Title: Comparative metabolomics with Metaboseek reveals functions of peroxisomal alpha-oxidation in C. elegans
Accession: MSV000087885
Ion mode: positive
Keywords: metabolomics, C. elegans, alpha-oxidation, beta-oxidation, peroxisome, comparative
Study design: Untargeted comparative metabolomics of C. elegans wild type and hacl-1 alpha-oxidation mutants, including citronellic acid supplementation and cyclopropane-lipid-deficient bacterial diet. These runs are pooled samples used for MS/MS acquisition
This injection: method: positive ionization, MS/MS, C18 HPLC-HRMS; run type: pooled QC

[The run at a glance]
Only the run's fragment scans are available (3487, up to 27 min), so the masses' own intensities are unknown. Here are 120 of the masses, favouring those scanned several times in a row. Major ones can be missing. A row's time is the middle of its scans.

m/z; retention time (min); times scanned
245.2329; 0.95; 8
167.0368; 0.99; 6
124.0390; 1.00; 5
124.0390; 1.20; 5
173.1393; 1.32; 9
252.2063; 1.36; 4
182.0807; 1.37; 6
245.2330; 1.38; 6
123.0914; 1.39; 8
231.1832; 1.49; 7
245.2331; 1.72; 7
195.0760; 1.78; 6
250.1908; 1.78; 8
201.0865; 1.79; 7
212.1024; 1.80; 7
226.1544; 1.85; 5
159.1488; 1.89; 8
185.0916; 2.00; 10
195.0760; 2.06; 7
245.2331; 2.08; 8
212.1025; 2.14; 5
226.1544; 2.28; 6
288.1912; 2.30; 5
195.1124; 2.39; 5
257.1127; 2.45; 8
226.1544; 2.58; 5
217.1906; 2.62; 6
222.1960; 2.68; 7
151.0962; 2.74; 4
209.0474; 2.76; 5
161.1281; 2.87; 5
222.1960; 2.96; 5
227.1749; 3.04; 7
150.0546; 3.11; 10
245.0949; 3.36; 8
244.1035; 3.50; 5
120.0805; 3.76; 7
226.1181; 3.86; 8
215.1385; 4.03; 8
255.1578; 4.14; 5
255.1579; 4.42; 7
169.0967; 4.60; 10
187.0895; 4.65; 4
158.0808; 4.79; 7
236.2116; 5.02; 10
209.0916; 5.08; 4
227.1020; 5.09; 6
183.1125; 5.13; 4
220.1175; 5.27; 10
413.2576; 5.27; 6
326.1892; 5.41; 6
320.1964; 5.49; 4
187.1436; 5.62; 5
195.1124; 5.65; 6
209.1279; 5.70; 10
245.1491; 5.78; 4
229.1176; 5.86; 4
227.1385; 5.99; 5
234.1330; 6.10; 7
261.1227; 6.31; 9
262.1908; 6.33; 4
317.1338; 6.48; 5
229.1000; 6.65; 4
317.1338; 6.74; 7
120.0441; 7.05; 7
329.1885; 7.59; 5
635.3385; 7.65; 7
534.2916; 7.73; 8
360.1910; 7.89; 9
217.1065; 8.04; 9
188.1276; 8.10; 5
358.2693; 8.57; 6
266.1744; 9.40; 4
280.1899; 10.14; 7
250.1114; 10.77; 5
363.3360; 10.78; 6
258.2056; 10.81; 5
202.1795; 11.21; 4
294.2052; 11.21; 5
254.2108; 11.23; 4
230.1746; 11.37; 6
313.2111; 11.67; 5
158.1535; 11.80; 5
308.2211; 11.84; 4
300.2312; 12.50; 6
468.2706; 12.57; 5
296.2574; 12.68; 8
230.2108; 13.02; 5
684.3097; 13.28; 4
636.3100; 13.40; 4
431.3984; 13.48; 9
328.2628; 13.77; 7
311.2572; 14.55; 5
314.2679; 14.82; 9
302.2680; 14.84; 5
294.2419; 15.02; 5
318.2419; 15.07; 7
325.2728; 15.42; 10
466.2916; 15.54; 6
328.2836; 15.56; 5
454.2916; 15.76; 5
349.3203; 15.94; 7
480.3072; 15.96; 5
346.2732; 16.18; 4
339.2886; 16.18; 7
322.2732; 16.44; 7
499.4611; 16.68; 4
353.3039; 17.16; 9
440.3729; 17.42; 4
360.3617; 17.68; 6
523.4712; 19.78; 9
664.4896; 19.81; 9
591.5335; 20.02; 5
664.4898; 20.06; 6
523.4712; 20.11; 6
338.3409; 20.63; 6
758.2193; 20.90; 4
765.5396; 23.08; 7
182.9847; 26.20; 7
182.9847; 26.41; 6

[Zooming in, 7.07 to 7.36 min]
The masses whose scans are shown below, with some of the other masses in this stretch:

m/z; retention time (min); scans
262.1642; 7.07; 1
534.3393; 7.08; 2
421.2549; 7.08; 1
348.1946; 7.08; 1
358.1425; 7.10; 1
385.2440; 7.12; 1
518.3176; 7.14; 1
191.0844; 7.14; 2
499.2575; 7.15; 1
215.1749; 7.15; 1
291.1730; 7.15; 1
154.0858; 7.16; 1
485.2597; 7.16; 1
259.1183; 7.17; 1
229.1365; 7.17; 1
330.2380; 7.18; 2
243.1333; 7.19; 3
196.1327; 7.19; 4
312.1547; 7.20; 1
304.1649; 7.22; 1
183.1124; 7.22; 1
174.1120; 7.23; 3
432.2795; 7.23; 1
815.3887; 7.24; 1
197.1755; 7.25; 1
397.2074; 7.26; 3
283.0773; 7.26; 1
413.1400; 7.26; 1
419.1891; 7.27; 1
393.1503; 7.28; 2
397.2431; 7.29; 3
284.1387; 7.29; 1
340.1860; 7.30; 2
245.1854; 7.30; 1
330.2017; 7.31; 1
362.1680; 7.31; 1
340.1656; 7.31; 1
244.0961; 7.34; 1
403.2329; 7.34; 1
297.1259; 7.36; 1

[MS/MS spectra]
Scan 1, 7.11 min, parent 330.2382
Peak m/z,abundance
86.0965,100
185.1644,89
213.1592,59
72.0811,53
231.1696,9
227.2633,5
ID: Likely formula C16H31N3O4 ([M+H]+, ion C16H32N3O4+).
Structure candidates for C16H31N3O4 [M+H]+, most likely first:
- Leu-Val-Val, CC(C)CC(N)C(=O)NC(C(=O)NC(C(=O)O)C(C)C)C(C)C 11%
- Ile-Val-Val, CCC(C)C(N)C(=O)NC(C(=O)NC(C(=O)O)C(C)C)C(C)C 5%
- Val-Ile-Val, CCC(C)C(NC(=O)C(N)C(C)C)C(=O)NC(C(=O)O)C(C)C 5%
- Val-Leu-Val, CC(C)CC(NC(=O)C(N)C(C)C)C(=O)NC(C(=O)O)C(C)C 3%
- not listed 76%
Fragment ions:
- 72.0811 C4H10N+
- 86.0965 C5H12N+
- 185.1644 C10H21N2O+
- 213.1592 C11H21N2O2+
- 231.1696 C11H23N2O3+ (loss of C5H9NO)

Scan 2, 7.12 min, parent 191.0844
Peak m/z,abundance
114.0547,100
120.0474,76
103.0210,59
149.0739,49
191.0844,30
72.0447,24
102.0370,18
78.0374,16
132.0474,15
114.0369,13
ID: The ion is C7H15N2O2S+. Likely class: Carboxylic acids and derivatives.
Fragment ions:
- 72.0447 C3H6NO+
- 78.0374 C2H8NS+
- 102.0370 C4H8NS+ (loss of C3H7NO2)
- 103.0210 C4H7OS+ (loss of C3H8N2O)
- 114.0369 C5H8NS+ (loss of C2H7NO2)
- 114.0547 C5H8NO2+ (loss of C2H7NS)
- 120.0474 C4H10NOS+ (loss of C3H5NO)
- 132.0474 C5H10NOS+ (loss of C2H5NO)
- 149.0739 C5H13N2OS+ (loss of C2H2O)
- 191.0844 C7H15N2O2S+ (precursor)

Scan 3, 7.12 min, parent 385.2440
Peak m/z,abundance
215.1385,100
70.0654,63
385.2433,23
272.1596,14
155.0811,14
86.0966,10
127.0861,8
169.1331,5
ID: Likely formula C18H32N4O5 ([M+H]+, ion C18H33N4O5+). Likely class: Polypeptides.
Structure candidates for C18H32N4O5 [M+H]+, most likely first:
- CC(C)CC(N)C(=O)NCC(=O)N1CCCC1C(=O)NC(C(=O)O)C(C)C (in silico) 11%
- CCC(C)C(N)C(=O)NCC(=O)N1CCCC1C(=O)NC(C(=O)O)C(C)C (in silico) 9%
- not listed 80%
Fragment ions:
- 70.0654 C4H8N+
- 86.0966 C5H12N+
- 127.0861 C6H11N2O+
- 155.0811 C7H11N2O2+
- 169.1331 C9H17N2O+
- 215.1385 C10H19N2O3+
- 272.1596 C12H22N3O4+
- 385.2433 C18H33N4O5+ (precursor)

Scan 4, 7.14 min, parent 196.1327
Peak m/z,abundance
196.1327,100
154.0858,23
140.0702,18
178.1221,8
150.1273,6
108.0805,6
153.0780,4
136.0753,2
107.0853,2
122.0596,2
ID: The ion is C11H18NO2+.
Fragment ions:
- 107.0853 C8H11+ (loss of C3H7NO2)
- 108.0805 C7H10N+ (loss of C4H8O2)
- 122.0596 C7H8NO+ (loss of C4H10O)
- 136.0753 C8H10NO+ (loss of C3H8O)
- 140.0702 C7H10NO2+ (loss of C4H8)
- 150.1273 C10H16N+ (loss of CH2O2)
- 153.0780 C8H11NO2+•
- 154.0858 C8H12NO2+ (loss of C3H6)
- 178.1221 C11H16NO+ (loss of H2O)
- 196.1327 C11H18NO2+ (precursor)

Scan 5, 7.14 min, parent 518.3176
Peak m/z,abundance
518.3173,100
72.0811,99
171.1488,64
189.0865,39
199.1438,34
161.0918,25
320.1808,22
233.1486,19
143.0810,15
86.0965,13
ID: Likely formula C23H43N5O8 ([M+H]+, ion C23H44N5O8+). Likely class: Carboxylic acids and derivatives.
Structure candidates for C23H43N5O8 [M+H]+, most likely first:
- CC(C)CC(NC(=O)C(NC(=O)C(CO)NC(=O)C(NC(=O)C(N)C(C)C)C(C)C)C(C)O)C(=O)O (in silico) 13%
- not listed 87%
Fragment ions:
- 72.0811 C4H10N+
- 86.0965 C5H12N+
- 143.0810 C6H11N2O2+
- 161.0918 C6H13N2O3+
- 171.1488 C9H19N2O+
- 189.0865 C7H13N2O4+
- 199.1438 C10H19N2O2+
- 233.1486 C10H21N2O4+
- 320.1808 C13H26N3O6+
- 518.3173 C23H44N5O8+ (precursor)

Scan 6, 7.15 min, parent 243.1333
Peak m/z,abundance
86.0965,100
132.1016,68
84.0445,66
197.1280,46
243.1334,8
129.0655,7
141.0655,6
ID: The ion is C11H19N2O4+. Likely class: Carboxylic acids and derivatives.
Fragment ions:
- 84.0445 C4H6NO+
- 86.0965 C5H12N+
- 129.0655 C5H9N2O2+
- 132.1016 C6H14NO2+
- 141.0655 C6H9N2O2+
- 197.1280 C10H17N2O2+ (loss of CH2O2)
- 243.1334 C11H19N2O4+ (precursor)

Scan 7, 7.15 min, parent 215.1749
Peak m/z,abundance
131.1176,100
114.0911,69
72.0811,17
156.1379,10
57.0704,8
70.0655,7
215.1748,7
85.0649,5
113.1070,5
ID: Likely formula C11H22N2O2 ([M+H]+, ion C11H23N2O2+).
Fragment ions:
- 57.0704 C4H9+
- 70.0655 C4H8N+
- 72.0811 C4H10N+
- 85.0649 C5H9O+
- 113.1070 C6H13N2+
- 114.0911 C6H12NO+
- 131.1176 C6H15N2O+ (loss of C5H8O)
- 156.1379 C9H18NO+ (loss of C2H5NO)
- 215.1748 C11H23N2O2+ (precursor)

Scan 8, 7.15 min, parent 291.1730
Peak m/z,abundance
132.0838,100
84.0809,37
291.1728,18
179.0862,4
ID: Fragments with one fitting formula: 84.0809 C5H10N+. Often a marker: 84.0809 (lysine or pipecolate immonium); isomers are possible. Tentative formulas, best first: C13H27N2O3S+, score 0.40. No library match.

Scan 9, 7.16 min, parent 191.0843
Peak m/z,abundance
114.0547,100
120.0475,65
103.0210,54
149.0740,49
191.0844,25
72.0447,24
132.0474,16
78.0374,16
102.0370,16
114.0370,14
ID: The ion is C7H15N2O2S+. Likely class: Carboxylic acids and derivatives.
Fragment ions:
- 72.0447 C3H6NO+
- 78.0374 C2H8NS+
- 102.0370 C4H8NS+ (loss of C3H7NO2)
- 103.0210 C4H7OS+ (loss of C3H8N2O)
- 114.0370 C5H8NS+ (loss of C2H7NO2)
- 114.0547 C5H8NO2+ (loss of C2H7NS)
- 120.0475 C4H10NOS+ (loss of C3H5NO)
- 132.0474 C5H10NOS+ (loss of C2H5NO)
- 149.0740 C5H13N2OS+ (loss of C2H2O)
- 191.0844 C7H15N2O2S+ (precursor)

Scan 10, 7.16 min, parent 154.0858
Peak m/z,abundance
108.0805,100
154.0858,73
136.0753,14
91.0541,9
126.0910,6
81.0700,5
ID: The ion is C8H12NO2+.
Fragment ions:
- 81.0700 C6H9+ (loss of C2H3NO2)
- 91.0541 C7H7+ (loss of CH5NO2)
- 108.0805 C7H10N+ (loss of CH2O2)
- 126.0910 C7H12NO+ (loss of CO)
- 136.0753 C8H10NO+ (loss of H2O)
- 154.0858 C8H12NO2+ (precursor)

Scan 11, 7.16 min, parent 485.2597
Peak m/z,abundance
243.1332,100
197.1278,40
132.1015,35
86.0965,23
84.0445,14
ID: Tentative composition C22H37N4O8+. Likely class: Carboxylic acids and derivatives.
Fragment ions:
- 84.0445 C4H6NO+
- 86.0965 C5H12N+
- 132.1015 C6H14NO2+
- 197.1278 C10H17N2O2+
- 243.1332 C11H19N2O4+

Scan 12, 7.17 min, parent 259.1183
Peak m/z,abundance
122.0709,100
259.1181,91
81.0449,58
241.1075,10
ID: Likely formula C13H14N4O2 ([M+H]+, ion C13H15N4O2+).
Structure candidates for C13H14N4O2 [M+H]+, most likely first:
- Cc1ncc(CNc2ccc(C(=O)O)cc2)c(N)n1 (in silico) 15%
- not listed 85%
Fragment ions:
- 81.0449 C4H5N2+
- 122.0709 C6H8N3+
- 241.1075 C13H13N4O+ (loss of H2O)
- 259.1181 C13H15N4O2+ (precursor)

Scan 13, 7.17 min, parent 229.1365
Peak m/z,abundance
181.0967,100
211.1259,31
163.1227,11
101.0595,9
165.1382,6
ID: Precursor loses H2O to 211.1259. Fragments with one fitting formula: 165.1382 C10H17N2+. No confident formula. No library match.

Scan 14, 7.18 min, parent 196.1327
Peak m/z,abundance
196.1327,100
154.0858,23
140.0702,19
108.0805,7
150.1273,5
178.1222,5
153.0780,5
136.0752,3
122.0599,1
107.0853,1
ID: The ion is C11H18NO2+.
Fragment ions:
- 107.0853 C8H11+ (loss of C3H7NO2)
- 108.0805 C7H10N+ (loss of C4H8O2)
- 122.0599 C7H8NO+ (loss of C4H10O)
- 136.0752 C8H10NO+ (loss of C3H8O)
- 140.0702 C7H10NO2+ (loss of C4H8)
- 150.1273 C10H16N+ (loss of CH2O2)
- 153.0780 C8H11NO2+•
- 154.0858 C8H12NO2+ (loss of C3H6)
- 178.1222 C11H16NO+ (loss of H2O)
- 196.1327 C11H18NO2+ (precursor)

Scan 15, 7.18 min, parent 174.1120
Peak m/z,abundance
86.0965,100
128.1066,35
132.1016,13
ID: Tentatively N-acetyl-l-leucine, CC(=O)NC(CC(C)C)C(=O)O or a related isomer (C8H15NO3, [M+H]+). Likely class: Carboxylic acids and derivatives.
Fragment ions:
- 86.0965 C5H12N+ (loss of C3H4O3)
- 128.1066 C7H14NO+ (loss of CH2O2)
- 132.1016 C6H14NO2+ (loss of C2H2O)

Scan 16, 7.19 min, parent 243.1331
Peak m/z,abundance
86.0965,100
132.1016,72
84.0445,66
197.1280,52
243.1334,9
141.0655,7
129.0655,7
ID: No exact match. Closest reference: Pyroglutamylvaline, CC(C)C(NC(=O)C1CCC(=O)N1)C(=O)O ([M+H]+ 229.1183), shifted by +14.0157 (+CH2). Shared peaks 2, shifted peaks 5. So [M+H]+ of C11H18N2O4. Probably one more CH2 (methylated form or homolog); the site is not known. Treat the relationship as a lead only.
Fragment ions:
- 84.0445 C4H6NO+
- 86.0965 C5H12N+
- 129.0655 C5H9N2O2+
- 132.1016 C6H14NO2+
- 197.1280 C10H17N2O2+ (loss of CH2O2)
- 243.1334 C11H19N2O4+ (precursor)

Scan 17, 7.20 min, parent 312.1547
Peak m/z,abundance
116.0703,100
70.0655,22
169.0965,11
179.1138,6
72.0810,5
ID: Fragments with one fitting formula: 169.0965 C8H13N2O2+, 116.0703 C5H10NO2+. Tentative formulas, best first: C14H22N3O5+, score 0.10. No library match.

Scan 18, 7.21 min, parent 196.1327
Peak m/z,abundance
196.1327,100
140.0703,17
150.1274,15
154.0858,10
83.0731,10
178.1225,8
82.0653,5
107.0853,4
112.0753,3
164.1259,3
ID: The ion is C11H18NO2+.
Fragment ions:
- 82.0653 C5H8N+
- 107.0853 C8H11+ (loss of C3H7NO2)
- 112.0753 C6H10NO+ (loss of C5H8O)
- 140.0703 C7H10NO2+ (loss of C4H8)
- 150.1274 C10H16N+ (loss of CH2O2)
- 154.0858 C8H12NO2+ (loss of C3H6)
- 178.1225 C11H16NO+ (loss of H2O)
- 196.1327 C11H18NO2+ (precursor)

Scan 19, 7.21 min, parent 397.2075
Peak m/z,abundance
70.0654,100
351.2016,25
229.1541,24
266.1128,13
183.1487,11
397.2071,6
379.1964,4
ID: Likely formula C18H28N4O6 ([M+H]+, ion C18H29N4O6+). Likely class: Polypeptides.
Structure candidates for C18H28N4O6 [M+H]+, most likely first:
- CCC(C)C(NC(=O)C1CCCN1C(=O)CNC(=O)C1CCC(=O)N1)C(=O)O (in silico) 11%
- CC(C)CC(NC(=O)C1CCCN1C(=O)CNC(=O)C1CCC(=O)N1)C(=O)O (in silico) 3%
- not listed 86%
Fragment ions:
- 70.0654 C4H8N+
- 183.1487 C10H19N2O+
- 229.1541 C11H21N2O3+
- 266.1128 C12H16N3O4+
- 351.2016 C17H27N4O4+ (loss of CH2O2)
- 379.1964 C18H27N4O5+ (loss of H2O)
- 397.2071 C18H29N4O6+ (precursor)

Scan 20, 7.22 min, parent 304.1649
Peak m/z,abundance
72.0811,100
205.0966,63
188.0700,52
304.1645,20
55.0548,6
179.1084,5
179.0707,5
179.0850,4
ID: Likely Val-trp, CC(C)C(N)C(=O)NC(Cc1c[nH]c2ccccc12)C(=O)O or a close isomer (C16H21N3O3, [M+H]+). Likely class: Carboxylic acids and derivatives.
Fragment ions:
- 55.0548 C4H7+
- 72.0811 C4H10N+
- 179.0707 C10H11O3+
- 179.0850 C14H11+
- 188.0700 C11H10NO2+
- 205.0966 C11H13N2O2+ (loss of C5H9NO)
- 304.1645 C16H22N3O3+ (precursor)

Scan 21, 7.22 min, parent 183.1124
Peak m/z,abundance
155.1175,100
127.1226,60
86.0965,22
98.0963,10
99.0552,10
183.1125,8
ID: Tentative composition C9H15N2O2+.
Fragment ions:
- 86.0965 C5H12N+ (loss of C4H3NO2)
- 98.0963 C6H12N+ (loss of C3H3NO2)
- 99.0552 C4H7N2O+ (loss of C5H8O)
- 127.1226 C7H15N2+ (loss of C2O2)
- 155.1175 C8H15N2O+ (loss of CO)
- 183.1125 C9H15N2O2+ (precursor)

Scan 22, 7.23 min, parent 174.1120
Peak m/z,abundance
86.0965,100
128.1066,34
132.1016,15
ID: Tentatively N-acetyl-l-leucine, CC(=O)NC(CC(C)C)C(=O)O or a related isomer (C8H15NO3, [M+H]+). Likely class: Carboxylic acids and derivatives.
Fragment ions:
- 86.0965 C5H12N+ (loss of C3H4O3)
- 128.1066 C7H14NO+ (loss of CH2O2)
- 132.1016 C6H14NO2+ (loss of C2H2O)

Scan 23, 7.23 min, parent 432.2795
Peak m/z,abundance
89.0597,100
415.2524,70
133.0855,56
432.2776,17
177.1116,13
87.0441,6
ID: Likely Nonaethylene glycol, OCCOCCOCCOCCOCCOCCOCCOCCOCCO (C18H38O10, [M+NH4]+). Likely class: Organooxygen compounds.
Structure candidates for C18H38O10 [M+NH4]+, most likely first:
- Nonaethylene glycol, OCCOCCOCCOCCOCCOCCOCCOCCOCCO 86%
- not listed 14%
Fragment ions:
- 87.0441 C4H7O2+
- 89.0597 C4H9O2+
- 133.0855 C6H13O3+
- 177.1116 C8H17O4+
- 415.2524 C18H39O10+ (loss of NH3)
- 432.2776 C18H42NO10+ (precursor)

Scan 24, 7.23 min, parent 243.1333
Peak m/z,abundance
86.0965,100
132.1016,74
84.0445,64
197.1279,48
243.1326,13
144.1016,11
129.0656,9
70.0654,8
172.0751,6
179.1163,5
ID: The ion is C11H19N2O4+. Likely class: Carboxylic acids and derivatives.
Fragment ions:
- 70.0654 C4H8N+
- 84.0445 C4H6NO+
- 86.0965 C5H12N+
- 129.0656 C5H9N2O2+
- 132.1016 C6H14NO2+
- 144.1016 C7H14NO2+ (loss of C4H5NO2)
- 172.0751 C11H10NO+
- 197.1279 C10H17N2O2+ (loss of CH2O2)
- 243.1326 C11H19N2O4+ (precursor)

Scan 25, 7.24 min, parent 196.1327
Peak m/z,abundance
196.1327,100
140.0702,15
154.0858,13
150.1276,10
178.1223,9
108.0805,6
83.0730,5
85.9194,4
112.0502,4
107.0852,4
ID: The ion is C11H18NO2+.
Fragment ions:
- 107.0852 C8H11+ (loss of C3H7NO2)
- 108.0805 C7H10N+ (loss of C4H8O2)
- 140.0702 C7H10NO2+ (loss of C4H8)
- 150.1276 C10H16N+ (loss of CH2O2)
- 154.0858 C8H12NO2+ (loss of C3H6)
- 178.1223 C11H16NO+ (loss of H2O)
- 196.1327 C11H18NO2+ (precursor)

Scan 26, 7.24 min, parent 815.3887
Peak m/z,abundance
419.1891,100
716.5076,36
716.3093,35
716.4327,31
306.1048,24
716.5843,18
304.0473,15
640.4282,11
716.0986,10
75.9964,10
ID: Elutes with scan 19, and the two masses fit one molecule, C18H28N4O6, as [M+H]+ there and [2M+Na]+ here. The ion is then C36H56N8NaO12+.
Fragment ions:
- 306.1048 C12H17N3NaO5+
- 716.3093 C32H47N5NaO12+ (loss of C4H9N3)

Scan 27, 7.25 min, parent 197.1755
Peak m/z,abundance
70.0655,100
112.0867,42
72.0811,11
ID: Likely formula C10H20N4 ([M+H]+, ion C10H21N4+).
Fragment ions:
- 70.0655 C4H8N+
- 72.0811 C4H10N+
- 112.0867 C5H10N3+ (loss of C5H11N)

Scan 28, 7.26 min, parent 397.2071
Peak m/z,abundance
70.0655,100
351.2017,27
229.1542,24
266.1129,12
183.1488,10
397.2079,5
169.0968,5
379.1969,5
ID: Likely formula C18H28N4O6 ([M+H]+, ion C18H29N4O6+). Likely class: Polypeptides.
Structure candidates for C18H28N4O6 [M+H]+, most likely first:
- CCC(C)C(NC(=O)C1CCCN1C(=O)CNC(=O)C1CCC(=O)N1)C(=O)O (in silico) 11%
- CC(C)CC(NC(=O)C1CCCN1C(=O)CNC(=O)C1CCC(=O)N1)C(=O)O (in silico) 3%
- not listed 86%
Fragment ions:
- 70.0655 C4H8N+
- 169.0968 C8H13N2O2+
- 183.1488 C10H19N2O+
- 229.1542 C11H21N2O3+
- 266.1129 C12H16N3O4+
- 351.2017 C17H27N4O4+ (loss of CH2O2)
- 379.1969 C18H27N4O5+ (loss of H2O)
- 397.2079 C18H29N4O6+ (precursor)

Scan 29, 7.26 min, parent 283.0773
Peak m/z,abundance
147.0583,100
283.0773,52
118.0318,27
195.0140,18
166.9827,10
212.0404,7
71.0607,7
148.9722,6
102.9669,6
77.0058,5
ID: Tentative formulas, best first: C9H19N2O4S2+, score 0.66. Top candidate: [M+H]+ of C9H18N2O4S2. If C9H19N2O4S2+: assigned product ions: 212.0404 C6H14NO3S2+, 195.0140 C6H11O3S2+, 166.9827 C4H7O3S2+, 148.9722 C4H5O2S2+, 147.0583 C5H11N2OS+, 118.0318 C4H8NOS+, 102.9669 C3H3S2+, 77.0058 C2H5OS+, 71.0607 C3H7N2+. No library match.

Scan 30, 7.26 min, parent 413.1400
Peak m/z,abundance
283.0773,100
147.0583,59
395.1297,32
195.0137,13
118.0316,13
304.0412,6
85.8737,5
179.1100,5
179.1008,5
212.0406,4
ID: Precursor loses H2O to 395.1297. Tentative formulas, best first: C15H29N2O7S2+, score 0.11. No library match.

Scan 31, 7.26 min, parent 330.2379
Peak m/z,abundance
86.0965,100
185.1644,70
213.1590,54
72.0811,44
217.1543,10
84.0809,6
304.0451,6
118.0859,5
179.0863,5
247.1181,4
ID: Likely formula C16H31N3O4 ([M+H]+, ion C16H32N3O4+).
Structure candidates for C16H31N3O4 [M+H]+, most likely first:
- Leu-Val-Val, CC(C)CC(N)C(=O)NC(C(=O)NC(C(=O)O)C(C)C)C(C)C 11%
- Ile-Val-Val, CCC(C)C(N)C(=O)NC(C(=O)NC(C(=O)O)C(C)C)C(C)C 5%
- Val-Ile-Val, CCC(C)C(NC(=O)C(N)C(C)C)C(=O)NC(C(=O)O)C(C)C 5%
- Val-Leu-Val, CC(C)CC(NC(=O)C(N)C(C)C)C(=O)NC(C(=O)O)C(C)C 3%
- not listed 76%
Fragment ions:
- 72.0811 C4H10N+
- 84.0809 C5H10N+
- 86.0965 C5H12N+
- 118.0859 C5H12NO2+
- 185.1644 C10H21N2O+
- 213.1590 C11H21N2O2+
- 217.1543 C10H21N2O3+

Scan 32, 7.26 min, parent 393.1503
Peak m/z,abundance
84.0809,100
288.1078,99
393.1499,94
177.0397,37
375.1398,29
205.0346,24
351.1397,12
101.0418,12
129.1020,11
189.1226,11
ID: Likely formula C16H28N2O5S2 ([M+H]+, ion C16H29N2O5S2+).
Fragment ions:
- 84.0809 C5H10N+
- 101.0418 C5H9S+
- 129.1020 C6H13N2O+
- 177.0397 C7H13OS2+
- 189.1226 C8H17N2O3+
- 205.0346 C8H13O2S2+
- 288.1078 C13H22NO2S2+
- 351.1397 C14H27N2O4S2+ (loss of C2H2O)
- 375.1398 C16H27N2O4S2+ (loss of H2O)
- 393.1499 C16H29N2O5S2+ (precursor)

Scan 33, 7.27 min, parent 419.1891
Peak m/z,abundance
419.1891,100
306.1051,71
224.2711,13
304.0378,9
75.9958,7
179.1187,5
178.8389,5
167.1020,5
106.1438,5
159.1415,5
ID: Elutes with scan 19, and together they fit one molecule, C18H28N4O6, as [M+H]+ there and [M+Na]+ here. So this ion is probably C18H28N4NaO6+.
Fragment ions:
- 167.1020 C5H15N2O4+
- 306.1051 C12H17N3NaO5+
- 419.1891 C18H28N4NaO6+ (precursor)

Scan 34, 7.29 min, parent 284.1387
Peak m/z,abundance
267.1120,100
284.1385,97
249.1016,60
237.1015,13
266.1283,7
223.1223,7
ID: Likely formula C16H17N3O2 ([M+H]+, ion C16H18N3O2+).
Fragment ions:
- 223.1223 C15H15N2+ (loss of CH3NO2)
- 237.1015 C15H13N2O+ (loss of CH5NO)
- 249.1016 C16H13N2O+ (loss of H2O + NH3)
- 266.1283 C16H16N3O+ (loss of H2O)
- 267.1120 C16H15N2O2+ (loss of NH3)
- 284.1385 C16H18N3O2+ (precursor)

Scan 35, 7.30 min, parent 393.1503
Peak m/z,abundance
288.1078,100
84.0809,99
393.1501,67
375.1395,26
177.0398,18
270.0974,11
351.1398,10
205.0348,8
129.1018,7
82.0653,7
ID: Likely formula C16H28N2O5S2 ([M+H]+, ion C16H29N2O5S2+).
Fragment ions:
- 82.0653 C5H8N+
- 84.0809 C5H10N+
- 129.1018 C6H13N2O+
- 177.0398 C7H13OS2+
- 205.0348 C8H13O2S2+
- 270.0974 C13H20NOS2+
- 288.1078 C13H22NO2S2+
- 351.1398 C14H27N2O4S2+ (loss of C2H2O)
- 375.1395 C16H27N2O4S2+ (loss of H2O)
- 393.1501 C16H29N2O5S2+ (precursor)

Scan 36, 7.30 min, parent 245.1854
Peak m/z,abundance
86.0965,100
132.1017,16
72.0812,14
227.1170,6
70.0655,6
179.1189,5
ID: Tentatively Leucylleucine, CC(C)CC(N)C(=O)NC(CC(C)C)C(=O)O or a related isomer (C12H24N2O3, [M+H]+). Likely class: Carboxylic acids and derivatives.
Fragment ions:
- 70.0655 C4H8N+
- 72.0812 C4H10N+
- 86.0965 C5H12N+
- 132.1017 C6H14NO2+

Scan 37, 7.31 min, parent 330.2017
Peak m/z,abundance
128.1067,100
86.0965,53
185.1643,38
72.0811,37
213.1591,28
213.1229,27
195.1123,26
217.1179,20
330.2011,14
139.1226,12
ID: Likely formula C15H27N3O5 ([M+H]+, ion C15H28N3O5+). Likely class: Carboxylic acids and derivatives.
Fragment ions:
- 72.0811 C4H10N+
- 86.0965 C5H12N+
- 128.1067 C7H14NO+
- 139.1226 C8H15N2+
- 185.1643 C10H21N2O+
- 195.1123 C10H15N2O2+
- 213.1229 C10H17N2O3+
- 213.1591 C11H21N2O2+
- 217.1179 C9H17N2O4+
- 330.2011 C15H28N3O5+ (precursor)

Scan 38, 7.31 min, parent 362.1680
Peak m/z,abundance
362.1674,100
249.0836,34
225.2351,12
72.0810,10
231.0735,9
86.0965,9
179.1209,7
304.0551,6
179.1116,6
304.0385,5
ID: Likely formula C16H25N3O5 ([M+Na]+, ion C16H25N3NaO5+). This ion alone may not settle the call.
Fragment ions:
- 72.0810 C4H10N+
- 86.0965 C5H12N+
- 231.0735 C10H12N2NaO3+
- 249.0836 C10H14N2NaO4+
- 362.1674 C16H25N3NaO5+ (precursor)

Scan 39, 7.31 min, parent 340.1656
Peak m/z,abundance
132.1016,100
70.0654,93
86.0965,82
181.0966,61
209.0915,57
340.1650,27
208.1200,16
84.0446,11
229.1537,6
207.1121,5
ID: Fragments with one fitting formula: 132.1016 C6H14NO2+, 86.0965 C5H12N+, 84.0446 C4H6NO+, 70.0654 C4H8N+. Often a marker: 86.0965 (leucine or isoleucine immonium), 70.0654 (proline immonium); isomers are possible. Tentative formulas, best first: C19H22N3O3+, score 0.28; C17H27NO4P+, score 0.10. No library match.

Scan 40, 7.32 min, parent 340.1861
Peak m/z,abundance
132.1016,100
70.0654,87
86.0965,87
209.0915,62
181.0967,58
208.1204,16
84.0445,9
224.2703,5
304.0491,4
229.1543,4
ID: Appears at about the same time as scan 38, and the two masses fit one molecule, C16H25N3O5, as [M+Na]+ there and [M+H]+ here. Tentatively CCC(C)C(NC(=O)C1CCC(=O)N1)C(=O)N1CCCC1C(=O)O or a related isomer (C16H25N3O5, [M+H]+).
Structure candidates for C16H25N3O5 [M+H]+, most likely first:
- CCC(C)C(NC(=O)C1CCC(=O)N1)C(=O)N1CCCC1C(=O)O 6%
- CC(C)CC(NC(=O)C1CCCN1C(=O)C1CCC(=O)N1)C(=O)O (in silico) 3%
- CCC(C)C(NC(=O)C1CCCN1C(=O)C1CCC(=O)N1)C(=O)O (in silico) 3%
- not listed 88%
Fragment ions:
- 70.0654 C4H8N+
- 84.0445 C4H6NO+
- 86.0965 C5H12N+
- 132.1016 C6H14NO2+
- 181.0967 C9H13N2O2+
- 208.1204 C11H16N2O2+•
- 209.0915 C10H13N2O3+
- 229.1543 C11H21N2O3+

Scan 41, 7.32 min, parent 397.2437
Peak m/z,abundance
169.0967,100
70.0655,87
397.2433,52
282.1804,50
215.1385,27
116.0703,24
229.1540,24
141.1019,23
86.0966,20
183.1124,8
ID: Likely formula C19H32N4O5 ([M+H]+, ion C19H33N4O5+). Likely class: Polypeptides.
Structure candidates for C19H32N4O5 [M+H]+, most likely first:
- CC(C)CC(NC(=O)C1CCCN1C(=O)C(C)N)C(=O)N1CCCC1C(=O)O (in silico) 9%
- CCC(C)C(NC(=O)C1CCCN1C(=O)C(C)N)C(=O)N1CCCC1C(=O)O (in silico) 6%
- not listed 85%
Fragment ions:
- 70.0655 C4H8N+
- 86.0966 C5H12N+
- 116.0703 C5H10NO2+
- 141.1019 C7H13N2O+
- 169.0967 C8H13N2O2+
- 183.1124 C9H15N2O2+
- 215.1385 C10H19N2O3+
- 229.1540 C11H21N2O3+
- 282.1804 C14H24N3O3+
- 397.2433 C19H33N4O5+ (precursor)

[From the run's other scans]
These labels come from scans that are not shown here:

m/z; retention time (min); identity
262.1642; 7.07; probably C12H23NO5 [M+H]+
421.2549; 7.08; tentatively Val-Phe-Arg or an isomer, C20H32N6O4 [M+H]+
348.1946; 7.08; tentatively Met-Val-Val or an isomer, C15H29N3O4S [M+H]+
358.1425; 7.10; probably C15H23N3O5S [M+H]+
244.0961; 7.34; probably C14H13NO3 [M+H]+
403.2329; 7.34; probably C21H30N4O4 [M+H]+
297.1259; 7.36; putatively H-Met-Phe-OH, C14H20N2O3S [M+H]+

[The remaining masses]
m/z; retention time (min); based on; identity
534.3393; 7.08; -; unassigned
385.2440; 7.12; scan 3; probably C18H32N4O5 [M+H]+
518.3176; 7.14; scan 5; probably C23H43N5O8 [M+H]+
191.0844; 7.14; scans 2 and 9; C7H15N2O2S+
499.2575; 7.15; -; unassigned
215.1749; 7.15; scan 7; probably C11H22N2O2 [M+H]+
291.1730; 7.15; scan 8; unassigned
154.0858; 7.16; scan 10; C8H12NO2+
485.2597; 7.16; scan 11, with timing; probably [2M+H]+ of the molecule that gives 243.1333 (C11H18N2O4)
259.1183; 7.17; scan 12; probably C13H14N4O2 [M+H]+
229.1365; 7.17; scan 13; unassigned
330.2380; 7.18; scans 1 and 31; probably C16H31N3O4 [M+H]+
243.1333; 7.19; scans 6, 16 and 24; probably C11H18N2O4 [M+H]+
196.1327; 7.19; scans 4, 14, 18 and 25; C11H18NO2+
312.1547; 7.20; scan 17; unassigned
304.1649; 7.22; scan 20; likely Val-trp or an isomer, C16H21N3O3 [M+H]+
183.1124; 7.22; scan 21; tentatively C9H15N2O2+
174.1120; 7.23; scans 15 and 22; tentatively N-acetyl-l-leucine or an isomer, C8H15NO3 [M+H]+
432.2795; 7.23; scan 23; likely Nonaethylene glycol, C18H38O10 [M+NH4]+, usually a lab contaminant
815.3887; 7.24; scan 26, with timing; probably [2M+Na]+ of the molecule that gives 397.2074 (C18H28N4O6)
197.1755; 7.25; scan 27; probably C10H20N4 [M+H]+
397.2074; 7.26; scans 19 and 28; probably C18H28N4O6 [M+H]+
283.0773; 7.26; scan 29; unassigned
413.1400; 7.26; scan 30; unassigned
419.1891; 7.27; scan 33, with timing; probably [M+Na]+ of the molecule that gives 397.2074 (C18H28N4O6)
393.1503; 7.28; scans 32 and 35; probably C16H28N2O5S2 [M+H]+
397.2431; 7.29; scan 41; probably C19H32N4O5 [M+H]+
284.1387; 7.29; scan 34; probably C16H17N3O2 [M+H]+
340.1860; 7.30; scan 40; tentatively CCC(C)C(NC(=O)C1CCC(=O)N1)C(=O)N1CCCC1C(=O)O or an isomer, C16H25N3O5 [M+H]+
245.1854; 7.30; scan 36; tentatively Leucylleucine or an isomer, C12H24N2O3 [M+H]+
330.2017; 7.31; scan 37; probably C15H27N3O5 [M+H]+
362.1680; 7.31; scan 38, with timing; probably [M+Na]+ of the molecule that gives 340.1860 (tentatively CCC(C)C(NC(=O)C1CCC(=O)N1)C(=O)N1CCCC1C(=O)O or an isomer)
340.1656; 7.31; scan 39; unassigned

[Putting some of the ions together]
- At 7.19 min, 2 masses probably come from one molecule, C11H18N2O4: 243.1333 [M+H]+ and 485.2597 [2M+H]+.
- At 7.26 min, 3 masses probably come from one molecule, C18H28N4O6: 397.2074 [M+H]+, 419.1891 [M+Na]+ and 815.3887 [2M+Na]+.
- At 7.30 min, 2 masses probably come from one molecule, tentatively CCC(C)C(NC(=O)C1CCC(=O)N1)C(=O)N1CCCC1C(=O)O or an isomer (C16H25N3O5): 340.1860 [M+H]+ and 362.1680 [M+Na]+.